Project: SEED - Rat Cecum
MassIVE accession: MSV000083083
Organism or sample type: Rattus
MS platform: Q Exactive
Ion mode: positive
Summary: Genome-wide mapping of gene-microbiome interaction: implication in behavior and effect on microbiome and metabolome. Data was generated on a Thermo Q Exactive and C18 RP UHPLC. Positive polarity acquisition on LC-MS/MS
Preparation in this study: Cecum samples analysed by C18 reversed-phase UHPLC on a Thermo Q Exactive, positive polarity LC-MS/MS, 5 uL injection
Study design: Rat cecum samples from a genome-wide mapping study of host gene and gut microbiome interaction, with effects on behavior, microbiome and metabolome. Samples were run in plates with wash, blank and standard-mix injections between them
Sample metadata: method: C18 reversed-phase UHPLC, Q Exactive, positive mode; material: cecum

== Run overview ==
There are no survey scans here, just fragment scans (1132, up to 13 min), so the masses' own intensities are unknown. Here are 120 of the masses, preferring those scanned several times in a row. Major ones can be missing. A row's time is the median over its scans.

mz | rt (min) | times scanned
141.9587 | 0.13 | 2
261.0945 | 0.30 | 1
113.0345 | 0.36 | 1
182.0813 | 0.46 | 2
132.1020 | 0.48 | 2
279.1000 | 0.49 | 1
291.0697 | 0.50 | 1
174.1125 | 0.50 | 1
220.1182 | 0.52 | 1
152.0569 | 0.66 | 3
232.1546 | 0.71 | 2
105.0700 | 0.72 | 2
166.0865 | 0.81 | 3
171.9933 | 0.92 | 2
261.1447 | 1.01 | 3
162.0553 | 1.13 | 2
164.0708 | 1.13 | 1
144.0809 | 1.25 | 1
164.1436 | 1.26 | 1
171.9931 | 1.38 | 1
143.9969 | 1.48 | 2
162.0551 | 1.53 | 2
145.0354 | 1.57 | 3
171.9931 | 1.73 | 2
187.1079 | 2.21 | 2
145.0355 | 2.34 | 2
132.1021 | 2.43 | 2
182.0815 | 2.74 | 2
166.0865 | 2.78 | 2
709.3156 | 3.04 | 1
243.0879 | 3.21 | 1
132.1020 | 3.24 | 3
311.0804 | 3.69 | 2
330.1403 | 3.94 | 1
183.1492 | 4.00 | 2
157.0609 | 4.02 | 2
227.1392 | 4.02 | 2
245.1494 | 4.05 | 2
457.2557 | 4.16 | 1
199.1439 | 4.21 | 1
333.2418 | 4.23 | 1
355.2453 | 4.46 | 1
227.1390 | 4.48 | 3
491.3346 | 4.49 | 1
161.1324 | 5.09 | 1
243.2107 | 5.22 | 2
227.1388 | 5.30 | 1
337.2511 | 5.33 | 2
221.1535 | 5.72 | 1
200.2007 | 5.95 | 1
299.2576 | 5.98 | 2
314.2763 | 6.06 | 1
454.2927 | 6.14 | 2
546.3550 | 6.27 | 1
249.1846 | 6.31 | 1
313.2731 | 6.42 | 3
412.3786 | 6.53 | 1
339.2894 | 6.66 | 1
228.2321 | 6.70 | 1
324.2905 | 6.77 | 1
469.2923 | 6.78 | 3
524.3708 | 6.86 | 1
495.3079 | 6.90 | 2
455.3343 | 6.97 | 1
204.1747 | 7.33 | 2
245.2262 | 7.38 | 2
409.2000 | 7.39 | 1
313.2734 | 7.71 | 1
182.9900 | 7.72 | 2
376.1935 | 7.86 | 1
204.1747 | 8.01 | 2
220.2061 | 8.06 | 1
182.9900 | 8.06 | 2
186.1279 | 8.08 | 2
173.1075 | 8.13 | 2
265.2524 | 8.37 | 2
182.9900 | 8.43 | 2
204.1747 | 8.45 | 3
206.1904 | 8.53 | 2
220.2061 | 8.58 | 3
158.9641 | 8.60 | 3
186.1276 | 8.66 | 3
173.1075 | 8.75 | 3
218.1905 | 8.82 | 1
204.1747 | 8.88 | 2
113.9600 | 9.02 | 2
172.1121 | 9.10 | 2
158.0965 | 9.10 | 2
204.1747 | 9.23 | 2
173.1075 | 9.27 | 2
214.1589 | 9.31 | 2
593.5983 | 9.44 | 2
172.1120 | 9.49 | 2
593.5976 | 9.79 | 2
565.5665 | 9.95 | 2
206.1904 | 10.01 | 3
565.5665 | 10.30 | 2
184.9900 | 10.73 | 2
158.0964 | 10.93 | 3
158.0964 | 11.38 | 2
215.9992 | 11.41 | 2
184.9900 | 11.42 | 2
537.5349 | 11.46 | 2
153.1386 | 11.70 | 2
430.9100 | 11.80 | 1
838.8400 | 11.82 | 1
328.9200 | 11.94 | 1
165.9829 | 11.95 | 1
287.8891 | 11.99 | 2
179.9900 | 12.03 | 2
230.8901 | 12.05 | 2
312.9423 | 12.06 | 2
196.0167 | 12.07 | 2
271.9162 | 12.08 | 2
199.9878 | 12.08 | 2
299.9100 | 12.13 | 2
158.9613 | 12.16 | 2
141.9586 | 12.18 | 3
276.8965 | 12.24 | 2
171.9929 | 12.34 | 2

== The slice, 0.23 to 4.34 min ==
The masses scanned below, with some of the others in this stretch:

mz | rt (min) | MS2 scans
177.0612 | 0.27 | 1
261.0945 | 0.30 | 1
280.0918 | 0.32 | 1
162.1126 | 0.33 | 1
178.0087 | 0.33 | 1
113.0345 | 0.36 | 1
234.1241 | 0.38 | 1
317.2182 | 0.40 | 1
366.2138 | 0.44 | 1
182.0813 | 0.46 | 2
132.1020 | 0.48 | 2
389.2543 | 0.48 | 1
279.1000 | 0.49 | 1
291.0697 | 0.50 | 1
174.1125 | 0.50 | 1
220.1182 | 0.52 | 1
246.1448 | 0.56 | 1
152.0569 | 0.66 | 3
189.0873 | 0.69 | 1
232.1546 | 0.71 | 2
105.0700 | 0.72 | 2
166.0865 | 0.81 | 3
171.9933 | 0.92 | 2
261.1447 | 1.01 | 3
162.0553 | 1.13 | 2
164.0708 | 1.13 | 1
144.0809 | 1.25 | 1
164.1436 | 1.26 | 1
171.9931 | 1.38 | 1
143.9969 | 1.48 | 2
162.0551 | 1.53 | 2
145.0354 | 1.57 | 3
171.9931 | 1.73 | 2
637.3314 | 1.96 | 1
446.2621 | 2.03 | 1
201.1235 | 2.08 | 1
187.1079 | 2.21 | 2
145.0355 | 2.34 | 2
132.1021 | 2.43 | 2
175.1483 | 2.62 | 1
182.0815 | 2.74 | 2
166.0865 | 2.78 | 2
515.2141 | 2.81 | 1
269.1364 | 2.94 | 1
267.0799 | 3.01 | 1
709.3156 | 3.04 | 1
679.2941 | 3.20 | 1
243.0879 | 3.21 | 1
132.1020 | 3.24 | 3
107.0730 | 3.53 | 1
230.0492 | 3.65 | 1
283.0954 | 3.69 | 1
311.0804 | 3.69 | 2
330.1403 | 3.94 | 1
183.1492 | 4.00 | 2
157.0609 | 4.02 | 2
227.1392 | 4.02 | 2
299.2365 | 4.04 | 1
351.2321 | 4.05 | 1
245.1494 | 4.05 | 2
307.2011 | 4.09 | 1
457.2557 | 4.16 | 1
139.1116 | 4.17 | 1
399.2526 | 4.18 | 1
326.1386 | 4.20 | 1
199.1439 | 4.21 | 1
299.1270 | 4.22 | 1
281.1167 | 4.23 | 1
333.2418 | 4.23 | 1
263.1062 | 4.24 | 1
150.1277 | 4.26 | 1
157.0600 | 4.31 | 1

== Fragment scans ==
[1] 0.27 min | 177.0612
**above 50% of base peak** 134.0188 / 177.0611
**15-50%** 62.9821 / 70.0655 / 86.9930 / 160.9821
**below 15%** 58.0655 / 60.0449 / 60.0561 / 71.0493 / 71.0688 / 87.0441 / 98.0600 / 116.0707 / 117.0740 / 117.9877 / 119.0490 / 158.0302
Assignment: Fragments with one fitting formula: 98.0600 C5H8NO+. No confident formula. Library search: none.

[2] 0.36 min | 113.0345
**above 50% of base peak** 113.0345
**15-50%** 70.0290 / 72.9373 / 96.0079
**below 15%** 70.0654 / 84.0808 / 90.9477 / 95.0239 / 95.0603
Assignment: [M+H]+ of Uracil (C4H4N2O2); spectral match. [nH]1ccc(=O)[nH]c1=O.
Peak formulas, by exact mass:
- m/z 70.0290 C3H4NO+ (HNCO lost)
- m/z 95.0239 C4H3N2O+ (H2O lost)
- m/z 96.0079 C4H2NO2+ (NH3 lost)
- m/z 113.0345 C4H5N2O2+ precursor

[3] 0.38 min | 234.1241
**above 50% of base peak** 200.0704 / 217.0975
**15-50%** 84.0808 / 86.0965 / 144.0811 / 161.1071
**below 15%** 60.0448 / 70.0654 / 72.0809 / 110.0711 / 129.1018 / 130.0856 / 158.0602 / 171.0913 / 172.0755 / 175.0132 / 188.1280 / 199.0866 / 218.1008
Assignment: Ion formula probably C12H16N3O2+. Another ion of the same compound would help confirm this. Estimated probability 0.86.
Peak formulas, by exact mass:
- m/z 60.0448 C2H6NO+
- m/z 70.0654 C4H8N+
- m/z 72.0809 C4H10N+
- m/z 84.0808 C5H10N+
- m/z 86.0965 C5H12N+
- m/z 110.0711 C5H8N3+
- m/z 129.1018 C6H13N2O+
- m/z 130.0856 C6H12NO2+
- m/z 144.0811 C10H10N+ (C2H6N2O2 lost)
- m/z 158.0602 C10H8NO+ (C2H8N2O lost)
- m/z 161.1071 C10H13N2+ (C2H3NO2 lost)
- m/z 171.0913 C11H11N2+ (CH5NO2 lost)
- m/z 172.0755 C11H10NO+ (CH6N2O lost)
- m/z 199.0866 C12H11N2O+ (H2O + NH3 lost)
- m/z 217.0975 C12H13N2O2+ (NH3 lost)

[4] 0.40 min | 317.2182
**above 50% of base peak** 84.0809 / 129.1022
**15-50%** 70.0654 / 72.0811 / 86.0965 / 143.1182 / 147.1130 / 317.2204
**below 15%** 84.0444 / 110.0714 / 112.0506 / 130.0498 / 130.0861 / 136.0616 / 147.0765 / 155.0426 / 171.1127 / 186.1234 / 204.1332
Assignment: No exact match. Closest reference: isoleucylisoleucyllysine, CCC(C)C(N)C(=O)NC(C(=O)NC(CCCCN)C(=O)O)C(C)CC ([M+H]+ 373.2809), shifted by -56.0626 (-C4H8). Ion C14H29N4O4+, neutral C14H28N4O4. The link is tentative.
Peak formulas, by exact mass:
- m/z 70.0654 C4H8N+
- m/z 72.0811 C4H10N+
- m/z 84.0444 C4H6NO+
- m/z 84.0809 C5H10N+
- m/z 86.0965 C5H12N+
- m/z 110.0714 C5H8N3+
- m/z 129.1022 C6H13N2O+
- m/z 130.0498 C5H8NO3+
- m/z 130.0861 C6H12NO2+
- m/z 143.1182 C7H15N2O+
- m/z 147.1130 C6H15N2O2+
- m/z 171.1127 C8H15N2O2+
- m/z 186.1234 C8H16N3O2+
- m/z 317.2204 C14H29N4O4+ precursor

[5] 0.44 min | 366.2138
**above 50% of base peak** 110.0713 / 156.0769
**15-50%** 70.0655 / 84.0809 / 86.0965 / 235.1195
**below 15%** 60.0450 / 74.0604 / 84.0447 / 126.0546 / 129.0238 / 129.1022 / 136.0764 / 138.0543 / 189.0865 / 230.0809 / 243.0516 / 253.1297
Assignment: C17H28N5O4+; most likely C17H27N5O4 as [M+H]+. No structure assigned. Estimated probability 0.96.
Possible structures for C17H27N5O4 [M+H]+ (probability):
- CC(C)CC(N)C(=O)N1CCCC1C(=O)NC(Cc1cnc[nH]1)C(=O)O: 0.49
- CCC(C)C(N)C(=O)N1CCCC1C(=O)NC(Cc1cnc[nH]1)C(=O)O: 0.06
- not listed: 0.45
Peak formulas, by exact mass:
- m/z 60.0450 C2H6NO+
- m/z 70.0655 C4H8N+
- m/z 74.0604 C3H8NO+
- m/z 84.0447 C4H6NO+
- m/z 84.0809 C5H10N+
- m/z 86.0965 C5H12N+
- m/z 110.0713 C5H8N3+
- m/z 126.0546 C6H8NO2+
- m/z 129.1022 C6H13N2O+
- m/z 136.0764 C8H10NO+
- m/z 138.0543 C7H8NO2+
- m/z 156.0769 C6H10N3O2+
- m/z 189.0865 C7H13N2O4+
- m/z 235.1195 C11H15N4O2+
- m/z 253.1297 C11H17N4O3+

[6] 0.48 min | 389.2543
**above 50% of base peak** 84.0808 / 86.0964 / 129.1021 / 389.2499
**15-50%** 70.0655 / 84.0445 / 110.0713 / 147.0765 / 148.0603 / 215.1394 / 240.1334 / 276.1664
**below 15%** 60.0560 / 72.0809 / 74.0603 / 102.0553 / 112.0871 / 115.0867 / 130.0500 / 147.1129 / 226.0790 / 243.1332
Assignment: Fragments with one fitting formula: 147.1129 C6H15N2O2+, 147.0765 C5H11N2O3+, 130.0500 C5H8NO3+, 129.1021 C6H13N2O+, 115.0867 C5H11N2O+, 112.0871 C5H10N3+, 110.0713 C5H8N3+, 102.0553 C4H8NO2+, 86.0964 C5H12N+, 84.0808 C5H10N+, 84.0445 C4H6NO+, 74.0603 C3H8NO+, 72.0809 C4H10N+, 70.0655 C4H8N+. Possible markers: 110.0713 (histidine immonium), 86.0964 (leucine or isoleucine immonium), 84.0808 (lysine or pipecolate immonium). Formula candidates: C21H33N4O3+ 0.30. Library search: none.

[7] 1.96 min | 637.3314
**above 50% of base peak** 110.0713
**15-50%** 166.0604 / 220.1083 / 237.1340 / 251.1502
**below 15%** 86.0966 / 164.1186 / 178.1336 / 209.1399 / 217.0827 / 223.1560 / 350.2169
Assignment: Fragments with one fitting formula: 166.0604 C7H8N3O2+, 110.0713 C5H8N3+, 86.0966 C5H12N+. Possible markers: 110.0713 (histidine immonium). No confident formula. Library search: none.

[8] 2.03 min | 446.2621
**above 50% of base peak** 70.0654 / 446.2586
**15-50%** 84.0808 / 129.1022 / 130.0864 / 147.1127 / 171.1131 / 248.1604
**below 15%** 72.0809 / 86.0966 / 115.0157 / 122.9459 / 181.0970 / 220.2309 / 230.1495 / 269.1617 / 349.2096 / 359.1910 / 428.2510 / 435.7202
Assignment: C19H36N5O7+; most likely C19H35N5O7 as [M+H]+. No structure assigned. Estimated probability 0.99. Class: Polypeptides.
Possible structures for C19H35N5O7 [M+H]+ (probability):
- CC(O)C(NC(=O)C1CCCN1)C(=O)NC(C(=O)NC(CCCCN)C(=O)O)C(C)O (in silico): 0.22
- not listed: 0.78
Peak formulas, by exact mass:
- m/z 70.0654 C4H8N+
- m/z 72.0809 C4H10N+
- m/z 84.0808 C5H10N+
- m/z 86.0966 C5H12N+
- m/z 129.1022 C6H13N2O+
- m/z 130.0864 C6H12NO2+
- m/z 147.1127 C6H15N2O2+
- m/z 171.1131 C8H15N2O2+
- m/z 181.0970 C9H13N2O2+
- m/z 230.1495 C10H20N3O3+
- m/z 248.1604 C10H22N3O4+
- m/z 269.1617 C12H21N4O3+
- m/z 359.1910 C15H27N4O6+ (C4H9NO lost)
- m/z 428.2510 C19H34N5O6+ (H2O lost)
- m/z 446.2586 C19H36N5O7+ precursor

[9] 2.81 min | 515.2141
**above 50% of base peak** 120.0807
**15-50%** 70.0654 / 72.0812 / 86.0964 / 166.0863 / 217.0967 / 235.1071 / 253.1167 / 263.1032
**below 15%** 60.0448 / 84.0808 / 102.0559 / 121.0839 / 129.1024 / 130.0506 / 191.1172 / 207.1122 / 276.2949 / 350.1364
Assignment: C25H31N4O8+; most likely C25H30N4O8 as [M+H]+. No structure assigned. Estimated probability 0.92.
Possible structures for C25H30N4O8 [M+H]+ (probability):
- NC(Cc1ccccc1)C(=O)NC(CC(=O)O)C(=O)NC(CO)C(=O)NC(Cc1ccccc1)C(=O)O (in silico): 0.20
- not listed: 0.80
Peak formulas, by exact mass:
- m/z 60.0448 C2H6NO+
- m/z 70.0654 C4H8N+
- m/z 72.0812 C4H10N+
- m/z 84.0808 C5H10N+
- m/z 86.0964 C5H12N+
- m/z 102.0559 C4H8NO2+
- m/z 120.0807 C8H10N+
- m/z 129.1024 C6H13N2O+
- m/z 130.0506 C5H8NO3+
- m/z 166.0863 C9H12NO2+
- m/z 191.1172 C11H15N2O+
- m/z 207.1122 C11H15N2O2+
- m/z 217.0967 C12H13N2O2+
- m/z 235.1071 C12H15N2O3+
- m/z 263.1032 C13H15N2O4+

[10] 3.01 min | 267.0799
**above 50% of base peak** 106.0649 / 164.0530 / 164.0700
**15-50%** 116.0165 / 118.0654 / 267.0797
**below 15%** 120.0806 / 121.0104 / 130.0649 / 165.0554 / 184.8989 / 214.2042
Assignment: C12H15N2O3S+; most likely C12H14N2O3S as [M+H]+. No structure assigned. Estimated probability 0.91.
Possible structures for C12H14N2O3S [M+H]+ (probability):
- O=C(O)CNC(=O)C1CSC(c2ccccc2)N1 (in silico): 0.20
- (2-aminoacetyl) 2-phenyl-1,3-thiazolidine-4-carboxylate, NCC(=O)OC(=O)C1CSC(c2ccccc2)N1: 0.04
- not listed: 0.76
Peak formulas, by exact mass:
- m/z 106.0649 C7H8N+
- m/z 116.0165 C4H6NOS+
- m/z 118.0654 C8H8N+
- m/z 120.0806 C8H10N+
- m/z 121.0104 C7H5S+
- m/z 130.0649 C9H8N+
- m/z 164.0530 C9H10NS+
- m/z 164.0700 C9H10NO2+
- m/z 267.0797 C12H15N2O3S+ precursor

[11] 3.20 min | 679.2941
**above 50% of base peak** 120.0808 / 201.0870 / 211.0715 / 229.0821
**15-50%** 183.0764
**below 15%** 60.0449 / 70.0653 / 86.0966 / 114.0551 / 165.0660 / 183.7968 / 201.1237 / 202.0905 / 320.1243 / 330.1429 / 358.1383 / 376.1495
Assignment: Fragments with one fitting formula: 120.0808 C8H10N+, 114.0551 C5H8NO2+, 86.0966 C5H12N+, 60.0449 C2H6NO+. Possible markers: 120.0808 (phenylalanine immonium). No confident formula. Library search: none.

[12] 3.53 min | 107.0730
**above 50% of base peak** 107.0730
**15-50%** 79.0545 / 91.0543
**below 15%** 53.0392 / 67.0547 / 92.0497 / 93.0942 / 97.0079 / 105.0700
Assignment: Fragments with one fitting formula: 92.0497 C6H6N+, 91.0543 C7H7+, 79.0545 C6H7+, 67.0547 C5H7+, 53.0392 C4H5+. Possible markers: 91.0543 (benzyl or tropylium). No confident formula. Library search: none.

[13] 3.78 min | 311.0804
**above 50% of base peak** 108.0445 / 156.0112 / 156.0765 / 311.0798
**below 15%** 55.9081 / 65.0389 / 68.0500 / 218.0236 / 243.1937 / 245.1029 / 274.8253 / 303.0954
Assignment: Putatively Sulfadimethoxine (C12H14N4O4S, [M+H]+): COc1cc(NS(=O)(=O)c2ccc(N)cc2)nc(OC)n1.
Peak formulas, by exact mass:
- m/z 108.0445 C6H6NO+
- m/z 156.0112 C6H6NO2S+ (*S(=O)(=O)c1ccc(N)cc1)
- m/z 156.0765 C6H10N3O2+ (*Nc1cc(OC)nc(OC)n1)
- m/z 218.0236 C6H8N3O4S+ (*S(=O)(=O)Nc1cc(OC)nc(OC)n1)
- m/z 245.1029 C12H13N4O2+ (H2O2S lost)
- m/z 311.0798 C12H15N4O4S+ precursor

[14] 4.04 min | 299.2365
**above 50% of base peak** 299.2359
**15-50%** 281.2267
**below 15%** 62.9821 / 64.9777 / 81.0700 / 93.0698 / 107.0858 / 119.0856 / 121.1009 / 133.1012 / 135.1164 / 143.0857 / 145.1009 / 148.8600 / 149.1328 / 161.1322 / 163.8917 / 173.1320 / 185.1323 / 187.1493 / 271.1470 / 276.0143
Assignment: [M+H-H2O]+ of C21H32O2; best candidate, uncertain: 5beta-pregnan-3,20-dione, CC(=O)C1CCC2C3CCC4CC(=O)CCC4(C)C3CCC12C. Estimated probability 0.52. Class: Steroids and steroid derivatives.
Possible structures for C21H32O2 [M+H-H2O]+ (probability):
- 5beta-pregnan-3,20-dione, CC(=O)C1CCC2C3CCC4CC(=O)CCC4(C)C3CCC12C: 0.52
- pregn-20-yne-3,17-diol, (3alpha,5beta,17alpha)-, C#CC1(O)CCC2C3CCC4CC(O)CCC4(C)C3CCC21C: 0.10
- C#CC1CC2CC(O)CCC2(C)C2CCC3(C)C(O)CCC3C12: 0.04
- Aglawone, CC=C1C(=O)CC2C3CCC4CC(O)CCC4(C)C3CCC12C: 0.03
- CC12CCC(O)CC1CCC1C2CCC23CCC(=O)C2CCC13: 0.03
- not listed: 0.28
Peak formulas, by exact mass:
- m/z 81.0700 C6H9+
- m/z 93.0698 C7H9+
- m/z 107.0858 C8H11+
- m/z 119.0856 C9H11+
- m/z 121.1009 C9H13+
- m/z 133.1012 C10H13+
- m/z 135.1164 C10H15+
- m/z 143.0857 C11H11+
- m/z 145.1009 C11H13+
- m/z 149.1328 C11H17+
- m/z 161.1322 C12H17+
- m/z 173.1320 C13H17+
- m/z 185.1323 C14H17+
- m/z 281.2267 C21H29+ (H2O lost)
- m/z 299.2359 C21H31O+ precursor

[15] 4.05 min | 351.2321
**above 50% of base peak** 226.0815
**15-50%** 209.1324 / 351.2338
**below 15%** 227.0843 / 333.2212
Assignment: Ion formula probably C24H31O2+. A better scan would help confirm this.

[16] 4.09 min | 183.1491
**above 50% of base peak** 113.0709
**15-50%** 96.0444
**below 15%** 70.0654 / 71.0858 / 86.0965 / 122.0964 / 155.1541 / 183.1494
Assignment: Composition C10H19N2O+; not identified further. Estimated probability 1.00.
Peak formulas, by exact mass:
- m/z 70.0654 C4H8N+
- m/z 71.0858 C5H11+
- m/z 86.0965 C5H12N+ (C5H7NO lost)
- m/z 96.0444 C5H6NO+ (C5H13N lost)
- m/z 113.0709 C5H9N2O+ (C5H10 lost)
- m/z 122.0964 C8H12N+ (C2H7NO lost)
- m/z 155.1541 C9H19N2+ (CO lost)
- m/z 183.1494 C10H19N2O+ precursor

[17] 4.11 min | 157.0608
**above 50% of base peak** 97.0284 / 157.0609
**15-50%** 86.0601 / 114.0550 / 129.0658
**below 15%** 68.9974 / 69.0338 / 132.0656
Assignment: Composition C6H9N2O3+; not identified further. May be an in-source fragment. Estimated probability 1.00.
Peak formulas, by exact mass:
- m/z 68.9974 C3HO2+ (C3H8N2O lost)
- m/z 69.0338 C4H5O+ (C2H4N2O2 lost)
- m/z 86.0601 C4H8NO+ (C2HNO2 lost)
- m/z 97.0284 C5H5O2+ (CH4N2O lost)
- m/z 114.0550 C5H8NO2+ (HNCO lost)
- m/z 129.0658 C5H9N2O2+ (CO lost)
- m/z 157.0609 C6H9N2O3+ precursor

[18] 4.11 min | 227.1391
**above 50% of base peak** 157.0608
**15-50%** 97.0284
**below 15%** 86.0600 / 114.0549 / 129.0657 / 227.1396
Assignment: C11H19N2O3+; most likely C11H18N2O3 as [M+H]+. No structure assigned. Estimated probability 0.98. Class: Azolidines.
Peak formulas, by exact mass:
- m/z 86.0600 C4H8NO+
- m/z 97.0284 C5H5O2+
- m/z 114.0549 C5H8NO2+
- m/z 129.0657 C5H9N2O2+ (C6H10O lost)
- m/z 157.0608 C6H9N2O3+ (C5H10 lost)
- m/z 227.1396 C11H19N2O3+ precursor

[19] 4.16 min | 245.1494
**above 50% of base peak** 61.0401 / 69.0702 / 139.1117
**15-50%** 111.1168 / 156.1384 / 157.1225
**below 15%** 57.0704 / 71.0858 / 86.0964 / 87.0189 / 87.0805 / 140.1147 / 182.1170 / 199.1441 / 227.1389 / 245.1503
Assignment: [M+H]+ of C11H20N2O4; best candidate, uncertain: 2-(carbamoylcarbamoyl)-2-ethyl-3-methylhexanoic acid, CCCC(C)C(CC)(C(=O)O)C(=O)NC(N)=O. Estimated probability 0.67. Class: Carboxylic acids and derivatives.
Possible structures for C11H20N2O4 [M+H]+ (probability):
- 2-(carbamoylcarbamoyl)-2-ethyl-3-methylhexanoic acid, CCCC(C)C(CC)(C(=O)O)C(=O)NC(N)=O: 0.67
- not listed: 0.33
Peak formulas, by exact mass:
- m/z 57.0704 C4H9+
- m/z 69.0702 C5H9+
- m/z 71.0858 C5H11+
- m/z 86.0964 C5H12N+
- m/z 87.0189 C2H3N2O2+
- m/z 87.0805 C5H11O+
- m/z 111.1168 C8H15+
- m/z 139.1117 C9H15O+
- m/z 156.1384 C9H18NO+ (C2H3NO3 lost)
- m/z 157.1225 C9H17O2+ (C2H4N2O2 lost)
- m/z 182.1170 C10H16NO2+ (CH5NO2 lost)
- m/z 199.1441 C10H19N2O2+ (CH2O2 lost)
- m/z 227.1389 C11H19N2O3+ (H2O lost)
- m/z 245.1503 C11H21N2O4+ precursor

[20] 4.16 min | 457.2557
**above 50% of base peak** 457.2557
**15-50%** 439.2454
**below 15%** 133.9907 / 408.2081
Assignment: Ion formula probably C25H38NaO6+. Estimated probability 0.90.
Peak formulas, by exact mass:
- m/z 439.2454 C25H36NaO5+ (H2O lost)
- m/z 457.2557 C25H38NaO6+ precursor

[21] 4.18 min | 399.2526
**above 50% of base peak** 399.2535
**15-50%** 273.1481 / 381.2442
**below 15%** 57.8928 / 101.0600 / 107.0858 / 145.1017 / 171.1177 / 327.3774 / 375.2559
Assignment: Ion formula probably C25H35O4+. Estimated probability 0.78.
Peak formulas, by exact mass:
- m/z 101.0600 C5H9O2+
- m/z 107.0858 C8H11+
- m/z 145.1017 C11H13+
- m/z 171.1177 C13H15+
- m/z 273.1481 C17H21O3+
- m/z 399.2535 C25H35O4+ precursor

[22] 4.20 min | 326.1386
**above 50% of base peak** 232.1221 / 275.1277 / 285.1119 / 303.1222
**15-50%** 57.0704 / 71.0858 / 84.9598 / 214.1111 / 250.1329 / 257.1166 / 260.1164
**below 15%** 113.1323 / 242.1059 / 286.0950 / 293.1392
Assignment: Fragments with one fitting formula: 113.1323 C8H17+, 71.0858 C5H11+, 57.0704 C4H9+. No confident formula. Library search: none.

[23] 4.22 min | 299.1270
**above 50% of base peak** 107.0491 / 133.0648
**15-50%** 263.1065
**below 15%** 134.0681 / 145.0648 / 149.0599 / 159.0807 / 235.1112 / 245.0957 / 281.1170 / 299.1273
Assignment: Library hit: Enterolactone; C18H18O4; [M+H]+; Oc1cccc(CC2COC(=O)C2Cc2cccc(O)c2)c1.
Peak formulas, by exact mass:
- m/z 107.0491 C7H7O+ (*Cc1cccc(O)c1)
- m/z 133.0648 C9H9O+
- m/z 145.0648 C10H9O+
- m/z 149.0599 C9H9O2+
- m/z 159.0807 C11H11O+
- m/z 235.1112 C17H15O+ (CH2O2 + H2O lost)
- m/z 245.0957 C18H13O+ (3 H2O lost)
- m/z 263.1065 C18H15O2+ (2 H2O lost)
- m/z 281.1170 C18H17O3+ (H2O lost)
- m/z 299.1273 C18H19O4+ precursor

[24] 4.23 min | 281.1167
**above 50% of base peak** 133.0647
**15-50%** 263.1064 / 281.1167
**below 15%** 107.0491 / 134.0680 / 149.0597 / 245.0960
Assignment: Comes out with scan 23, and together they fit one molecule, C18H18O4, as [M+H]+ there and [M+H-H2O]+ here. The ion is then C18H17O3+.
Peak formulas, by exact mass:
- m/z 107.0491 C7H7O+
- m/z 133.0647 C9H9O+
- m/z 149.0597 C9H9O2+
- m/z 245.0960 C18H13O+ (2 H2O lost)
- m/z 263.1064 C18H15O2+ (H2O lost)
- m/z 281.1167 C18H17O3+ precursor

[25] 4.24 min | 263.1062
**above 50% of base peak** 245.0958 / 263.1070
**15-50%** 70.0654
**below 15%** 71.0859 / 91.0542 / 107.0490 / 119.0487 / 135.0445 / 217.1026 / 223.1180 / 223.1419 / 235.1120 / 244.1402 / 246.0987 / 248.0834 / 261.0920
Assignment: Comes out with scan 23, and together they fit one molecule, C18H18O4, as [M+H]+ there and [M+H-2H2O]+ here. From this scan alone: Mass differences fit H2O to 245.0958, CO to 235.1120. Fragments with one fitting formula: 91.0542 C7H7+, 71.0859 C5H11+, 70.0654 C4H8N+. Possible markers: 70.0654 (proline immonium). Formula candidates: C10H19N2O4S+ 0.38. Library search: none.

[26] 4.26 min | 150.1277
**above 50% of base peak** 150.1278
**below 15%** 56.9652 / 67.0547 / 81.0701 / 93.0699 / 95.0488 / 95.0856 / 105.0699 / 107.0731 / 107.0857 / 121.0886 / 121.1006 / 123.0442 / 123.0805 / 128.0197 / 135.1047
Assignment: Composition C10H16N+; not identified further. Estimated probability 0.96.
Peak formulas, by exact mass:
- m/z 67.0547 C5H7+ (C5H9N lost)
- m/z 81.0701 C6H9+ (C4H7N lost)
- m/z 93.0699 C7H9+ (C3H7N lost)
- m/z 95.0856 C7H11+ (C3H5N lost)
- m/z 105.0699 C8H9+ (C2H7N lost)
- m/z 107.0857 C8H11+ (C2H5N lost)
- m/z 121.0886 C8H11N+•
- m/z 121.1006 C9H13+ (CH3N lost)
- m/z 150.1278 C10H16N+ precursor

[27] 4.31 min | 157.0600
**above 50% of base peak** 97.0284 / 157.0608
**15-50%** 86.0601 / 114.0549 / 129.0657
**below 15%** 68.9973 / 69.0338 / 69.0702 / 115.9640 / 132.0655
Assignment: Composition C6H9N2O3+; not identified further. Estimated probability 1.00. Class: Diazines. May be an in-source fragment.
Peak formulas, by exact mass:
- m/z 68.9973 C3HO2+ (C3H8N2O lost)
- m/z 69.0338 C4H5O+ (C2H4N2O2 lost)
- m/z 69.0702 C5H9+ (CN2O3 lost)
- m/z 86.0601 C4H8NO+ (C2HNO2 lost)
- m/z 97.0284 C5H5O2+ (CH4N2O lost)
- m/z 114.0549 C5H8NO2+ (HNCO lost)
- m/z 129.0657 C5H9N2O2+ (CO lost)
- m/z 157.0608 C6H9N2O3+ precursor

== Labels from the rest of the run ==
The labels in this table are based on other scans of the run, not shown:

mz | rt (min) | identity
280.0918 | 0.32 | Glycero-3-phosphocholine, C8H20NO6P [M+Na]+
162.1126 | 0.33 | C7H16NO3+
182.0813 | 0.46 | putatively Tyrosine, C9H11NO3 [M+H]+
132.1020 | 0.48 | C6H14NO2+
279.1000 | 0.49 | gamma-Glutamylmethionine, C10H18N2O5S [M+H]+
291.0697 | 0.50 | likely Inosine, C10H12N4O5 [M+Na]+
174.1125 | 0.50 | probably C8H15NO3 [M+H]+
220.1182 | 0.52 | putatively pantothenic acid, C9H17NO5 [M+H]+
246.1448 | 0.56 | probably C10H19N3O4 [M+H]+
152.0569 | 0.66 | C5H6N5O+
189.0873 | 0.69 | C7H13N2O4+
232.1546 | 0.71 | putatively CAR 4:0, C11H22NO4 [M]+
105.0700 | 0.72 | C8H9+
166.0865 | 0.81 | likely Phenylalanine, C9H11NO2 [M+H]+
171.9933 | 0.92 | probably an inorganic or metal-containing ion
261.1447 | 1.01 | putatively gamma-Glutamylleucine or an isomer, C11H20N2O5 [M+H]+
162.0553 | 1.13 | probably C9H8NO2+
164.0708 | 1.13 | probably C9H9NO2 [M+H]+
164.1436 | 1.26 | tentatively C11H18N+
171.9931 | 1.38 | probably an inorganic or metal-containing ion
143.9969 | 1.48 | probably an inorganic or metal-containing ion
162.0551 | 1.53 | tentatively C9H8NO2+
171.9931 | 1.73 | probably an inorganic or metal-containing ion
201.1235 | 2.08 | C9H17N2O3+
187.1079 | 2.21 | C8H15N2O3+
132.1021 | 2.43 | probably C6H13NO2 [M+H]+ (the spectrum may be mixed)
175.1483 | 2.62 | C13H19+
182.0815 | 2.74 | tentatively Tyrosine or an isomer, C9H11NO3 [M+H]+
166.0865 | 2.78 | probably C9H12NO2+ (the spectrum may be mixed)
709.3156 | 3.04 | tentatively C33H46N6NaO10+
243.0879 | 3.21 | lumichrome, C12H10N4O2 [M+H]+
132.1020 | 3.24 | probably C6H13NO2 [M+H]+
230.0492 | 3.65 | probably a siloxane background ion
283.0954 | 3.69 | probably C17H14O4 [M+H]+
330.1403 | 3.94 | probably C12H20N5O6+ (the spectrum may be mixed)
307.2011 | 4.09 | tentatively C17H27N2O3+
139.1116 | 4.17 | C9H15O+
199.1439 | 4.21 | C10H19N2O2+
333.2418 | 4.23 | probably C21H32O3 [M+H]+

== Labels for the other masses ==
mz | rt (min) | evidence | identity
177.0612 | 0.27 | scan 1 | unlabelled
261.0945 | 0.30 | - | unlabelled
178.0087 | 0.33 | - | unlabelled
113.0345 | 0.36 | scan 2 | putatively Uracil, C4H4N2O2 [M+H]+
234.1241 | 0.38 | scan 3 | tentatively C12H16N3O2+
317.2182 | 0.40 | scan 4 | probably C14H28N4O4 [M+H]+
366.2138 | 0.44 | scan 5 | probably C17H27N5O4 [M+H]+
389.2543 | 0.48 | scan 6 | unlabelled
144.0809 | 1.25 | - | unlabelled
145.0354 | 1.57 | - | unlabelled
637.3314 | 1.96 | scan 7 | unlabelled
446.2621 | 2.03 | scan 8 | probably C19H35N5O7 [M+H]+
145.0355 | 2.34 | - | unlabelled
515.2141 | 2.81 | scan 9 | probably C25H30N4O8 [M+H]+
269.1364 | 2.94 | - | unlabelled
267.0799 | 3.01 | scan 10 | probably C12H14N2O3S [M+H]+
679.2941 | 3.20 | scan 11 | unlabelled
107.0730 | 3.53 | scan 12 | unlabelled
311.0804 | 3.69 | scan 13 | putatively Sulfadimethoxine, C12H14N4O4S [M+H]+, often an added standard
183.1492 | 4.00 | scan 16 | C10H19N2O+
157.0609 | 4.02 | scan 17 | C6H9N2O3+
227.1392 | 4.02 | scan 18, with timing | probably [M+H-H2O]+ of the molecule that gives 245.1494 (C11H20N2O4)
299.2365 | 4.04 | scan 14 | tentatively 5beta-pregnan-3,20-dione, C21H32O2 [M+H-H2O]+
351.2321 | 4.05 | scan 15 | tentatively C24H31O2+
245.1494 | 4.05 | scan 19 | tentatively 2-(carbamoylcarbamoyl)-2-ethyl-3-methylhexanoic acid, C11H20N2O4 [M+H]+
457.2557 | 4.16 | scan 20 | tentatively C25H38NaO6+
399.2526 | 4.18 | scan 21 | tentatively C25H35O4+
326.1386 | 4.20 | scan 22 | unlabelled
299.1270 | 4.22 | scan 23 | putatively Enterolactone, C18H18O4 [M+H]+
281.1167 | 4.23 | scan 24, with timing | probably [M+H-H2O]+ of the molecule that gives 299.1270 (putatively Enterolactone)
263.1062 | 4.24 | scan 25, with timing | probably [M+H-2H2O]+ of the molecule that gives 299.1270 (putatively Enterolactone)
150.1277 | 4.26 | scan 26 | C10H16N+
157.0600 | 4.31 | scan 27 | C6H9N2O3+

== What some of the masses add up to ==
- At 4.05 min, 2 masses probably come from one molecule, tentatively 2-(carbamoylcarbamoyl)-2-ethyl-3-methylhexanoic acid (C11H20N2O4): 245.1494 [M+H]+ and 227.1392 [M+H-H2O]+.
- At 4.22 min, 3 masses probably come from one molecule, putatively Enterolactone (C18H18O4): 299.1270 [M+H]+, 281.1167 [M+H-H2O]+ and 263.1062 [M+H-2H2O]+.